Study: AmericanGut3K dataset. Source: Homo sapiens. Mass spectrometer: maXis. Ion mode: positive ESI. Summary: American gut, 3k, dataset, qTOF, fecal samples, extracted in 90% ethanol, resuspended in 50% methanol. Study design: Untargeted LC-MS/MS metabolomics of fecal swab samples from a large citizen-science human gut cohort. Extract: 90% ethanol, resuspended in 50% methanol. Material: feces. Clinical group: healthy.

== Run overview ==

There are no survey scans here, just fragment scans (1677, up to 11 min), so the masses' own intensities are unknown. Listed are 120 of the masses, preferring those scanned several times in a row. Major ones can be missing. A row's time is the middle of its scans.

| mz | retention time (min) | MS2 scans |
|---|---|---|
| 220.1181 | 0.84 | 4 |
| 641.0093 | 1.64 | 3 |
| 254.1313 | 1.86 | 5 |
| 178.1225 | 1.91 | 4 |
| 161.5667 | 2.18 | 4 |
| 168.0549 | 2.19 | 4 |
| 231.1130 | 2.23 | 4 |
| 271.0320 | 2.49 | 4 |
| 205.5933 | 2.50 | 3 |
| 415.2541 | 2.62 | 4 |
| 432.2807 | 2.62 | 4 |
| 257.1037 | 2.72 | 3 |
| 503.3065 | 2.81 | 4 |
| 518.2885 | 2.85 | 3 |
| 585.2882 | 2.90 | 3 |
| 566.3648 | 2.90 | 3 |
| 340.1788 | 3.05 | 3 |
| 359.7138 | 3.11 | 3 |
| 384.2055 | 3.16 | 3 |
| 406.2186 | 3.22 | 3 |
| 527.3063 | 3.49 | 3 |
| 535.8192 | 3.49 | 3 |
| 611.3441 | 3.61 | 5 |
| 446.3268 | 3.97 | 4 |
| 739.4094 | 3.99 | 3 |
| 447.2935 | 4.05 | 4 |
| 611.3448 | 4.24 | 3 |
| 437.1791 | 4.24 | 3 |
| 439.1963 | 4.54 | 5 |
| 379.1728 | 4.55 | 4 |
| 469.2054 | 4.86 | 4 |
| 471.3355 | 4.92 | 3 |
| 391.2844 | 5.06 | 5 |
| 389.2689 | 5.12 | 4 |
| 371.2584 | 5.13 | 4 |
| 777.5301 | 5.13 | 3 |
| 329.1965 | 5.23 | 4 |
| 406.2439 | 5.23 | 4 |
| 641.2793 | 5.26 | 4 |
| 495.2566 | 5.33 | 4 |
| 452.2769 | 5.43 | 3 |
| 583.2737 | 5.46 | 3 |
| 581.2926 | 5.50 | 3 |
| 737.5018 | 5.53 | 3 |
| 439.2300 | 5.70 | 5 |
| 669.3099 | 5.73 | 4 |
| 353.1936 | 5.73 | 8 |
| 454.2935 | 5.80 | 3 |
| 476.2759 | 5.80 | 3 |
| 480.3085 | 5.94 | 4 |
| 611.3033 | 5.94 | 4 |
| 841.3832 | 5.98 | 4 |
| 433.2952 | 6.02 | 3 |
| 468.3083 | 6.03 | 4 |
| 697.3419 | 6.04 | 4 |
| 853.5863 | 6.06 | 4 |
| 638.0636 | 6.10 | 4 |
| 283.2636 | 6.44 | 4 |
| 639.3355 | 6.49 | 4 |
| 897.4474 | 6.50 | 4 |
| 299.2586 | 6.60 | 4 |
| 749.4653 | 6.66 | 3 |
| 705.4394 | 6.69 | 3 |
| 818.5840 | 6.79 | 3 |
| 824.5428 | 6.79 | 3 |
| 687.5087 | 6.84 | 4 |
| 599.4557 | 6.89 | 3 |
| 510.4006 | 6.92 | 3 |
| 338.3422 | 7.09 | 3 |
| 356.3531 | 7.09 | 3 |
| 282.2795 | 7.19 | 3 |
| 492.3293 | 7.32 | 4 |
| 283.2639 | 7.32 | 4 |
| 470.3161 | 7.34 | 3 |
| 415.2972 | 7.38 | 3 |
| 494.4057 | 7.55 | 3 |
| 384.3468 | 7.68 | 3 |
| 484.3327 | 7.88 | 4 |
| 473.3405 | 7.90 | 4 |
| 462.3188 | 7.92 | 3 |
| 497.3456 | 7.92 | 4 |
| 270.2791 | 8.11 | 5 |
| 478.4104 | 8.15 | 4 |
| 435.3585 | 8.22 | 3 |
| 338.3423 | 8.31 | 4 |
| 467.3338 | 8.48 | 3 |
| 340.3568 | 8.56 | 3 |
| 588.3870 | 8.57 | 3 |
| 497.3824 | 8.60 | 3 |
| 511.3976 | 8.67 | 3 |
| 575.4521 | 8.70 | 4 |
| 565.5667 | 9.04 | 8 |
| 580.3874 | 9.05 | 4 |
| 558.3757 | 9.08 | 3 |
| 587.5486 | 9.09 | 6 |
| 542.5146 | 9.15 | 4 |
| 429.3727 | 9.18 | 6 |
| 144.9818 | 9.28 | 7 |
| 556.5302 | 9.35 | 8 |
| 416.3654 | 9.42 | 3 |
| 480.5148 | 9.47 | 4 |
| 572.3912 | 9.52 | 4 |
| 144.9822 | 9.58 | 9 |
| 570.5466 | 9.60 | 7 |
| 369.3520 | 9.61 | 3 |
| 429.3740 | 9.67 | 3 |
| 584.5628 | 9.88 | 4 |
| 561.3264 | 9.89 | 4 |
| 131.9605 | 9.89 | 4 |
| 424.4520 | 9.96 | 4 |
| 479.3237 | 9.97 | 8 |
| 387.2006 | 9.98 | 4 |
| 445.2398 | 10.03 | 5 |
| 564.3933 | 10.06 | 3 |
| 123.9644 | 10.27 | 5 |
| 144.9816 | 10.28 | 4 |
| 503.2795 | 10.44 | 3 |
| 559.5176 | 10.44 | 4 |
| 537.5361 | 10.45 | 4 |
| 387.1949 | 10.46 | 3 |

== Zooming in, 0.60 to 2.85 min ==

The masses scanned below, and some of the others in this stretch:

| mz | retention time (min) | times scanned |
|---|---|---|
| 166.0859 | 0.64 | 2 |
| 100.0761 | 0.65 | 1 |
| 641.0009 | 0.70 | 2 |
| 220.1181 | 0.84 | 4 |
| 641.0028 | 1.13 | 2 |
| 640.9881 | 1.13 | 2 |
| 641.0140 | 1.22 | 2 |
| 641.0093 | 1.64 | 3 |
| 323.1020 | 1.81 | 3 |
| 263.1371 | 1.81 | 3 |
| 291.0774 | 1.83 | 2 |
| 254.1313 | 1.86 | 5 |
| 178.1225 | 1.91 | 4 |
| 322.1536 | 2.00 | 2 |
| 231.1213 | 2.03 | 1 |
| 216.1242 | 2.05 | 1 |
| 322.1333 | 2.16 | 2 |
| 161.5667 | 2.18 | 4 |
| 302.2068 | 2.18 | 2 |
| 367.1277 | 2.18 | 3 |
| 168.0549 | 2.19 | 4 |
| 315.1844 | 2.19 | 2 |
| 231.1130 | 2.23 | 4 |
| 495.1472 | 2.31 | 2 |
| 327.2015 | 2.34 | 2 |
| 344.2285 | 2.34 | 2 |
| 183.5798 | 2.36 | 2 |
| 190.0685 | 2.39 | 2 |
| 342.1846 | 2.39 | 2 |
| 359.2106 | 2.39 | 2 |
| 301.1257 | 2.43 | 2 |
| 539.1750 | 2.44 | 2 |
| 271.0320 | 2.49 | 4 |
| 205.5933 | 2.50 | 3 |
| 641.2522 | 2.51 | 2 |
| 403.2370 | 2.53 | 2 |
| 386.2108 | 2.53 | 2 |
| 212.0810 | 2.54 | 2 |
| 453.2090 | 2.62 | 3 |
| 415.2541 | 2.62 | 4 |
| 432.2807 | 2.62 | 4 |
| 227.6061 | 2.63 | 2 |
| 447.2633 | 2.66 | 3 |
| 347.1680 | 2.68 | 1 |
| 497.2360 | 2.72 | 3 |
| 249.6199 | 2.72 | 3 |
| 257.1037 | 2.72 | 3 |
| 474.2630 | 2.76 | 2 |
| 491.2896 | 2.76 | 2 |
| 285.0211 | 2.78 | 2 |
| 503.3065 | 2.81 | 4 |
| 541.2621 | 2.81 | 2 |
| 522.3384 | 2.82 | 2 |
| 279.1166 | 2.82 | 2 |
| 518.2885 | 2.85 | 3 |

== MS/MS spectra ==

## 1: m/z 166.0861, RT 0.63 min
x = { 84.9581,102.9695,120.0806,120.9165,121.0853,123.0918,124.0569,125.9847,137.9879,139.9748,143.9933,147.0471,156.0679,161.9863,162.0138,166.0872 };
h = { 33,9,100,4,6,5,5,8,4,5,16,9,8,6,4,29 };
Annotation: C9H12NO2+; most likely C9H11NO2 as [M+H]+. No structure assigned. Confidence 0.91.
Candidates for C9H11NO2 [M+H]+, with the chance of each: Phenylalanine, NC(Cc1ccccc1)C(=O)O, p=0.10; other, p=0.90

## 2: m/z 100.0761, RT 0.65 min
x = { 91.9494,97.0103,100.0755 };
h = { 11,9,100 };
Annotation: Tentative composition C5H10NO+. May be an in-source fragment.

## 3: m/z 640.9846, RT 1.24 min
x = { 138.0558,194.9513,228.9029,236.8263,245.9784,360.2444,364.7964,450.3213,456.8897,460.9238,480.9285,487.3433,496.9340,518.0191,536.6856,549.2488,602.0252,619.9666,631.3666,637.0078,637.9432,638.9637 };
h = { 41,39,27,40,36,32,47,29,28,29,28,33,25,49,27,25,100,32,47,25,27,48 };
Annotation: Losses from the precursor: C6H12O6 to 460.9238. Low-mass fragments fit 138.0558 C7H8NO2+.

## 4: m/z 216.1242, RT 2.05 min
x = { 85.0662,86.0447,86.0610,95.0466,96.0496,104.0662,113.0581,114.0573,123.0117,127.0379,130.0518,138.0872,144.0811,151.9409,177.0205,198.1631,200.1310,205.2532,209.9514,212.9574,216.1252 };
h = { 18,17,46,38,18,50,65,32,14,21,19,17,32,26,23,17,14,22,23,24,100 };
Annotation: Low-mass fragments fit 144.0811 C10H10N+, 86.0610 C4H8NO+.

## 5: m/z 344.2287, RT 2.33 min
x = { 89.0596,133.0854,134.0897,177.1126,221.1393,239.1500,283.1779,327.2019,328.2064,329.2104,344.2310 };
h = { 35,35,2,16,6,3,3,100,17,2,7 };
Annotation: Assigned ions: 327.2019 C14H31O8+, 133.0854 C6H13O3+, 89.0596 C4H9O2+. Best structure, with high confidence: heptaethylene glycol, OCCOCCOCCOCCOCCOCCOCCO (C14H30O8, [M+NH4]+). Confidence 0.97.
Candidates for C14H30O8 [M+NH4]+, with the chance of each: heptaethylene glycol, OCCOCCOCCOCCOCCOCCOCCO, p=0.97; other, p=0.03

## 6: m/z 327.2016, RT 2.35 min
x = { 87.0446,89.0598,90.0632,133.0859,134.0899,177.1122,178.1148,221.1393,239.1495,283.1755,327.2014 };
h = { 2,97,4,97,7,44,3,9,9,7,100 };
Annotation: Elutes with scan 5, and together they fit one molecule, C14H30O8, as [M+NH4]+ there and [M+H]+ here. The ion is then C14H31O8+.

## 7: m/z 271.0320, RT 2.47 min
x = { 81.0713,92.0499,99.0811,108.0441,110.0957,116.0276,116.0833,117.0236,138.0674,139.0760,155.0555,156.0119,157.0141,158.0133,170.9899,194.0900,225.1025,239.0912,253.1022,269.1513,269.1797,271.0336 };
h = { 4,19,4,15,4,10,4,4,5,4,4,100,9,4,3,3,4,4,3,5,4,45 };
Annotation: Tentative: sulfamethizole (C9H10N4O2S2, [M+H]+), Cc1nnc(NS(=O)(=O)c2ccc(N)cc2)s1, or a close isomer.

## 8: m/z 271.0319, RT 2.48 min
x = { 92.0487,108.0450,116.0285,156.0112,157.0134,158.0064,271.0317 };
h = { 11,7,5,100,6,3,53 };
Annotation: Neutral formula C9H10N4O2S2 ([M+H]+); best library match sulfamethizole, SMILES Cc1nnc(NS(=O)(=O)c2ccc(N)cc2)s1.

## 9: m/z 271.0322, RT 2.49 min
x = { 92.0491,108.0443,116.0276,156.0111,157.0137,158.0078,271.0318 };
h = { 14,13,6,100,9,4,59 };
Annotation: Assigned ions: 156.0111 C6H6NO2S+, 116.0276 C3H6N3S+, 108.0443 C6H6NO+, 92.0491 C6H6N+. [M+H]+ of sulfamethizole (C9H10N4O2S2); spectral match. O=S(=O)(Nc1nnc(C)s1)c1ccc(N)cc1

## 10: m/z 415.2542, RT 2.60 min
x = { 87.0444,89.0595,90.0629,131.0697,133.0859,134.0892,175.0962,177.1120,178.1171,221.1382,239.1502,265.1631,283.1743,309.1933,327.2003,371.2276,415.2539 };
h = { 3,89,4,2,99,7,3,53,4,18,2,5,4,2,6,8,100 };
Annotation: Losses: C4H8O2 (C4H8O2) to 327.2003. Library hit: Nonaethylene glycol; C18H38O10; [M+H]+; OCCOCCOCCOCCOCCOCCOCCOCCOCCO.

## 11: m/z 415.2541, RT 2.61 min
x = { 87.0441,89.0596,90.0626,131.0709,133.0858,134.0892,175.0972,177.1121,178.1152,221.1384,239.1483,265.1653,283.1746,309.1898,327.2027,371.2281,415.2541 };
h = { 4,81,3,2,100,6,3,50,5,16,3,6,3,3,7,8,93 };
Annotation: Peaks explained: 177.1121 C8H17O4+, 133.0858 C6H13O3+, 89.0596 C4H9O2+. C18H38O10, seen as [M+H]+. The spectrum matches Nonaethylene glycol, OCCOCCOCCOCCOCCOCCOCCOCCOCCO (MSI level 2).

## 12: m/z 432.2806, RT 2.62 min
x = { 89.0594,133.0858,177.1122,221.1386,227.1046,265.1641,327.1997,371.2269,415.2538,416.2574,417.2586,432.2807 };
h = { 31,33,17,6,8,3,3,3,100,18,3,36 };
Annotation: Elutes with scan 10, and the two masses fit one molecule, C18H38O10, as [M+H]+ there and [M+NH4]+ here. Losses from the precursor: NH3 to 415.2538. Likely Nonaethylene glycol, OCCOCCOCCOCCOCCOCCOCCOCCOCCO (C18H38O10, [M+NH4]+). Confidence 0.87.
Candidates for C18H38O10 [M+NH4]+, with the chance of each: Nonaethylene glycol, OCCOCCOCCOCCOCCOCCOCCOCCOCCO, p=0.87; other, p=0.13

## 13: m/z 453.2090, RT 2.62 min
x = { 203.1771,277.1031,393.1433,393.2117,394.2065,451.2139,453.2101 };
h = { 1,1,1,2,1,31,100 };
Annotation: Appears at about the same time as scan 10, and together they fit one molecule, C18H38O10, as [M+H]+ there and [M+K]+ here. The ion is then C18H38KO10+.

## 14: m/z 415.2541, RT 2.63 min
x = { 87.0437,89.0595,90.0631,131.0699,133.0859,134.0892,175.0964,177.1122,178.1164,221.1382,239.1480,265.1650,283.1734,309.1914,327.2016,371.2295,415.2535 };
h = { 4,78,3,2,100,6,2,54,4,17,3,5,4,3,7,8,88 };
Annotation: Assigned product ions: 177.1122 C8H17O4+, 133.0859 C6H13O3+, 89.0595 C4H9O2+. Level 2: Nonaethylene glycol | C18H38O10 | [M+H]+ | C(COCCOCCOCCOCCOCCOCCOCCO)OCCO

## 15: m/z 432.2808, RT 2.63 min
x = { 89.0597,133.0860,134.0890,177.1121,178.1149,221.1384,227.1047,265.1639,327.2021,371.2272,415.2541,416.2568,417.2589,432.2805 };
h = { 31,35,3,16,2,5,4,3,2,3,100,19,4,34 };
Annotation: Appears at about the same time as scan 10, and together they fit one molecule, C18H38O10, as [M+H]+ there and [M+NH4]+ here. Losses from the precursor: NH3 to 415.2541. Assigned product ions: 415.2541 C18H39O10+, 133.0860 C6H13O3+. Likely Nonaethylene glycol, OCCOCCOCCOCCOCCOCCOCCOCCOCCO (C18H38O10, [M+NH4]+). Confidence 0.87. Class: Organooxygen compounds.
Candidates for C18H38O10 [M+NH4]+, with the chance of each: Nonaethylene glycol, OCCOCCOCCOCCOCCOCCOCCOCCOCCO, p=0.87; other, p=0.13

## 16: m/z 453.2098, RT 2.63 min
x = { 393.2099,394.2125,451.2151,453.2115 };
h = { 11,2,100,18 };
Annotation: Appears at about the same time as scan 10, and together they fit one molecule, C18H38O10, as [M+H]+ there and [M+K]+ here. That would make the ion C18H38KO10+.

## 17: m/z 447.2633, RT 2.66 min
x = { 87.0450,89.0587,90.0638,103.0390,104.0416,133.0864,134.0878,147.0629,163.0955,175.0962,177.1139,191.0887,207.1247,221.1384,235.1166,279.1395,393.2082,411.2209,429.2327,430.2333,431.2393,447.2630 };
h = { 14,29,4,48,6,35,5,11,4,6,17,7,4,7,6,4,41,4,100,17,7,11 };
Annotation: Low-mass fragments fit 133.0864 C6H13O3+, 103.0390 C4H7O3+, 89.0587 C4H9O2+, 87.0450 C4H7O2+. Possible markers: 133.0864 (polyethylene glycol unit), 89.0587 (polyethylene glycol unit).

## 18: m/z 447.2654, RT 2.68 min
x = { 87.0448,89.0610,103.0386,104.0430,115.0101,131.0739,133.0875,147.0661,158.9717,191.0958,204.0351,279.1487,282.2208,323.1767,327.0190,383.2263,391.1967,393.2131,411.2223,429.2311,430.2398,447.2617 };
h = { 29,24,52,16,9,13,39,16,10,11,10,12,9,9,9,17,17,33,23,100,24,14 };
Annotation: Losses from the precursor: NH3 to 430.2398. Low-mass fragments fit 103.0386 C4H7O3+, 87.0448 C4H7O2+.

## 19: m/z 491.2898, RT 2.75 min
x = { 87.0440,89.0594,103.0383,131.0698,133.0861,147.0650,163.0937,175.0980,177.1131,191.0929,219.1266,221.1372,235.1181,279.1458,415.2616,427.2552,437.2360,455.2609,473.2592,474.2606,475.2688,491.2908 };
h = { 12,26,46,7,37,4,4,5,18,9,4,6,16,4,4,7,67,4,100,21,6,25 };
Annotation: Tentative composition C28H44O5P+. The call may need more than this one scan.

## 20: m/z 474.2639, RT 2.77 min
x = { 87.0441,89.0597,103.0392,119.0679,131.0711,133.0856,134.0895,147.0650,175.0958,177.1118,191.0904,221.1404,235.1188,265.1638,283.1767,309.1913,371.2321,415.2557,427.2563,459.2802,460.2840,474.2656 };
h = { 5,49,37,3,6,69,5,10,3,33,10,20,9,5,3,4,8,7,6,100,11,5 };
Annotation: Low-mass fragments fit 131.0711 C6H11O3+, 103.0392 C4H7O3+, 89.0597 C4H9O2+. Possible markers: 89.0597 (polyethylene glycol unit).

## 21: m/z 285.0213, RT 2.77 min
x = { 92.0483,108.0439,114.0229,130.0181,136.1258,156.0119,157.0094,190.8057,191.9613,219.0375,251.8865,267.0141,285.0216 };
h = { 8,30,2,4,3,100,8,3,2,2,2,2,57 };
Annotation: Likely Sulfachloropyridazine, Nc1ccc(S(=O)(=O)Nc2ccc(Cl)nn2)cc1 (C10H9ClN4O2S, [M+H]+). Confidence 0.88.
Candidates for C10H9ClN4O2S [M+H]+, with the chance of each: Sulfachloropyridazine, Nc1ccc(S(=O)(=O)Nc2ccc(Cl)nn2)cc1, p=0.88; Sulfaclozine, Nc1ccc(S(=O)(=O)Nc2cncc(Cl)n2)cc1, p=0.04; other, p=0.08

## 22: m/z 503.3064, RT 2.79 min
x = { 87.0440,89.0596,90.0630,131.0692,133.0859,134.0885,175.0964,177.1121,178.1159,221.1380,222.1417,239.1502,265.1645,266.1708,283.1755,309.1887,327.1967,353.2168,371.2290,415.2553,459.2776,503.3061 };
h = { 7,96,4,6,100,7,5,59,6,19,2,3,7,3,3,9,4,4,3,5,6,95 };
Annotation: [M+H]+ of undecaethylene glycol (C22H46O12); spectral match. OCCOCCOCCOCCOCCOCCOCCOCCOCCOCCOCCO

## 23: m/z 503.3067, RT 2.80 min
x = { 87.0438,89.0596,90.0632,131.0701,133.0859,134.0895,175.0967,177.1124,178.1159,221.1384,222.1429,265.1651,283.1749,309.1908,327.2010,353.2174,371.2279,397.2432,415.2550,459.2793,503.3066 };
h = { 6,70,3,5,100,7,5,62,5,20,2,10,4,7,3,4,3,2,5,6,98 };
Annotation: Fragments: 177.1124 C8H17O4+, 133.0859 C6H13O3+, 89.0596 C4H9O2+. C22H46O12, seen as [M+H]+. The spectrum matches undecaethylene glycol, OCCOCCOCCOCCOCCOCCOCCOCCOCCOCCOCCO (MSI level 2).

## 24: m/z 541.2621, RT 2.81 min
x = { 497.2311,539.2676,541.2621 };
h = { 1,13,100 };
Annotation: Appears at about the same time as scan 22, and together they fit one molecule, C22H46O12, as [M+H]+ there and [M+K]+ here. So this ion is probably C22H46KO12+.

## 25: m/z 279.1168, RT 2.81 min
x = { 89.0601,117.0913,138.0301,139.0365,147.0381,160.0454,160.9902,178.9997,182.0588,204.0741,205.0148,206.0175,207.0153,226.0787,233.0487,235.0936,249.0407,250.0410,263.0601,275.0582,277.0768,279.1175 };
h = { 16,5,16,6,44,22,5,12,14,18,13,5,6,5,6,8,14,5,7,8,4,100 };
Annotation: Low-mass fragments fit 89.0601 C4H9O2+. Possible markers: 89.0601 (polyethylene glycol unit).

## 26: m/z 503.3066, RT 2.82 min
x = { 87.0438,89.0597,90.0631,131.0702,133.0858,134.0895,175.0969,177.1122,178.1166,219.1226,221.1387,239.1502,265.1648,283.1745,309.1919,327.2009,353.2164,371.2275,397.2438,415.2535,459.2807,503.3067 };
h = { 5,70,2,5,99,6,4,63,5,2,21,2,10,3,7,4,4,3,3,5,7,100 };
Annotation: [M+H]+ of undecaethylene glycol (C22H46O12); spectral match. OCCOCCOCCOCCOCCOCCOCCOCCOCCOCCOCCO

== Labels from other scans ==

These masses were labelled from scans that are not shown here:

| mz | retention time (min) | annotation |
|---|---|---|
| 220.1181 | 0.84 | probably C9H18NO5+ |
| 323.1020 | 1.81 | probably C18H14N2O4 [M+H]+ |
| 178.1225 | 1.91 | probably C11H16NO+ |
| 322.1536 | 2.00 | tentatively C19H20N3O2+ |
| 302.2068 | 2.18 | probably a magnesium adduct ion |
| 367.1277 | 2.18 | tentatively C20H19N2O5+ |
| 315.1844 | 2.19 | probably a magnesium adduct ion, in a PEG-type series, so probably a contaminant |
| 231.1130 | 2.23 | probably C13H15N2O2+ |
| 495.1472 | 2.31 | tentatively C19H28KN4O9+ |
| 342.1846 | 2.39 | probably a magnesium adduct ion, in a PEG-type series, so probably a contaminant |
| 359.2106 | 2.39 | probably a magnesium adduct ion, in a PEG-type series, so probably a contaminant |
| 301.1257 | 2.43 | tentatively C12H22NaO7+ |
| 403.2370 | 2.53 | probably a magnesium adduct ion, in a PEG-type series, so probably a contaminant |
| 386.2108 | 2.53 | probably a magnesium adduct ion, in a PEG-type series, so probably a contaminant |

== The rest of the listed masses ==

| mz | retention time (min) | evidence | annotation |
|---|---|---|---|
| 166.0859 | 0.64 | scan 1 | probably C9H11NO2 [M+H]+ |
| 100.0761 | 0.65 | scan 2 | tentatively C5H10NO+ |
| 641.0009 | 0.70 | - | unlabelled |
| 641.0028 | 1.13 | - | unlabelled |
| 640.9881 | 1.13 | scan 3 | unlabelled |
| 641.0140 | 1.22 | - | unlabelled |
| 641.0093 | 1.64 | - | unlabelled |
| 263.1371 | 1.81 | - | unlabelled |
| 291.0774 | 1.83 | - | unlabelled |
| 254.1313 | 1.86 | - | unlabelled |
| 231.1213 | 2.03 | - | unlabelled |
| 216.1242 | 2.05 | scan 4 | unlabelled |
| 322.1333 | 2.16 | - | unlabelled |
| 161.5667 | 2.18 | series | likely an ethoxylated polymer, in a series 44.026 Da apart in neutral mass |
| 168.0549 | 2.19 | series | likely an ethoxylated polymer, in a series 44.026 Da apart in neutral mass |
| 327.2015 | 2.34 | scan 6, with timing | probably [M+H]+ of the molecule that gives 344.2285 (heptaethylene glycol), usually a lab contaminant |
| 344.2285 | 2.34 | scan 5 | heptaethylene glycol, C14H30O8 [M+NH4]+, usually a lab contaminant |
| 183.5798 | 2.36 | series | likely an ethoxylated polymer, in a series 44.026 Da apart in neutral mass |
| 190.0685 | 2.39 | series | likely an ethoxylated polymer, in a series 44.026 Da apart in neutral mass |
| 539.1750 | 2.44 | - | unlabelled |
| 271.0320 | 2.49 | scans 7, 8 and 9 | putatively sulfamethizole, C9H10N4O2S2 [M+H]+, often an added standard |
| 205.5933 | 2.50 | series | likely an ethoxylated polymer, in a series 44.026 Da apart in neutral mass |
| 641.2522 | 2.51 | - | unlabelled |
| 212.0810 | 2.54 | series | likely an ethoxylated polymer, in a series 44.026 Da apart in neutral mass |
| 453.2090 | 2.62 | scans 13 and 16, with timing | probably [M+K]+ of the molecule that gives 415.2541 (putatively Nonaethylene glycol), usually a lab contaminant |
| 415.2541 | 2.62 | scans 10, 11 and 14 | putatively Nonaethylene glycol, C18H38O10 [M+H]+, usually a lab contaminant |
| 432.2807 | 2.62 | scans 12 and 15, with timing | probably [M+NH4]+ of the molecule that gives 415.2541 (putatively Nonaethylene glycol), usually a lab contaminant |
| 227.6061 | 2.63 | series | likely an ethoxylated polymer, in a series 44.026 Da apart in neutral mass |
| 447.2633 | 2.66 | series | likely an ethoxylated polymer, in a series 44.026 Da apart in neutral mass |
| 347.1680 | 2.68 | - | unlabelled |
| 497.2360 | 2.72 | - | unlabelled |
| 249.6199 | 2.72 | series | likely an ethoxylated polymer, in a series 44.026 Da apart in neutral mass |
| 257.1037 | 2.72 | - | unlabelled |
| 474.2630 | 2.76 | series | likely an ethoxylated polymer, in a series 44.026 Da apart in neutral mass |
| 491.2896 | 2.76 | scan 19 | tentatively C28H44O5P+, in a PEG-type series, so probably a contaminant |
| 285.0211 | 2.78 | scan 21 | likely Sulfachloropyridazine, C10H9ClN4O2S [M+H]+, often an added standard |
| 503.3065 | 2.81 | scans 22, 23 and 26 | putatively undecaethylene glycol, C22H46O12 [M+H]+, usually a lab contaminant |
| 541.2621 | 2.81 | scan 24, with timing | probably [M+K]+ of the molecule that gives 503.3065 (putatively undecaethylene glycol), usually a lab contaminant |
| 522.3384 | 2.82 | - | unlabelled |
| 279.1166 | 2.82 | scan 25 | unlabelled |
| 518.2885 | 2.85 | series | likely an ethoxylated polymer, in a series 44.026 Da apart in neutral mass |

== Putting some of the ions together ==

- At 2.34 min, 2 masses probably come from one molecule, heptaethylene glycol (C14H30O8), usually a lab contaminant: 344.2285 [M+NH4]+ and 327.2015 [M+H]+.
- At 2.62 min, 3 masses probably come from one molecule, putatively Nonaethylene glycol (C18H38O10), usually a lab contaminant: 415.2541 [M+H]+, 432.2807 [M+NH4]+ and 453.2090 [M+K]+.
- At 2.81 min, 2 masses probably come from one molecule, putatively undecaethylene glycol (C22H46O12), usually a lab contaminant: 503.3065 [M+H]+ and 541.2621 [M+K]+.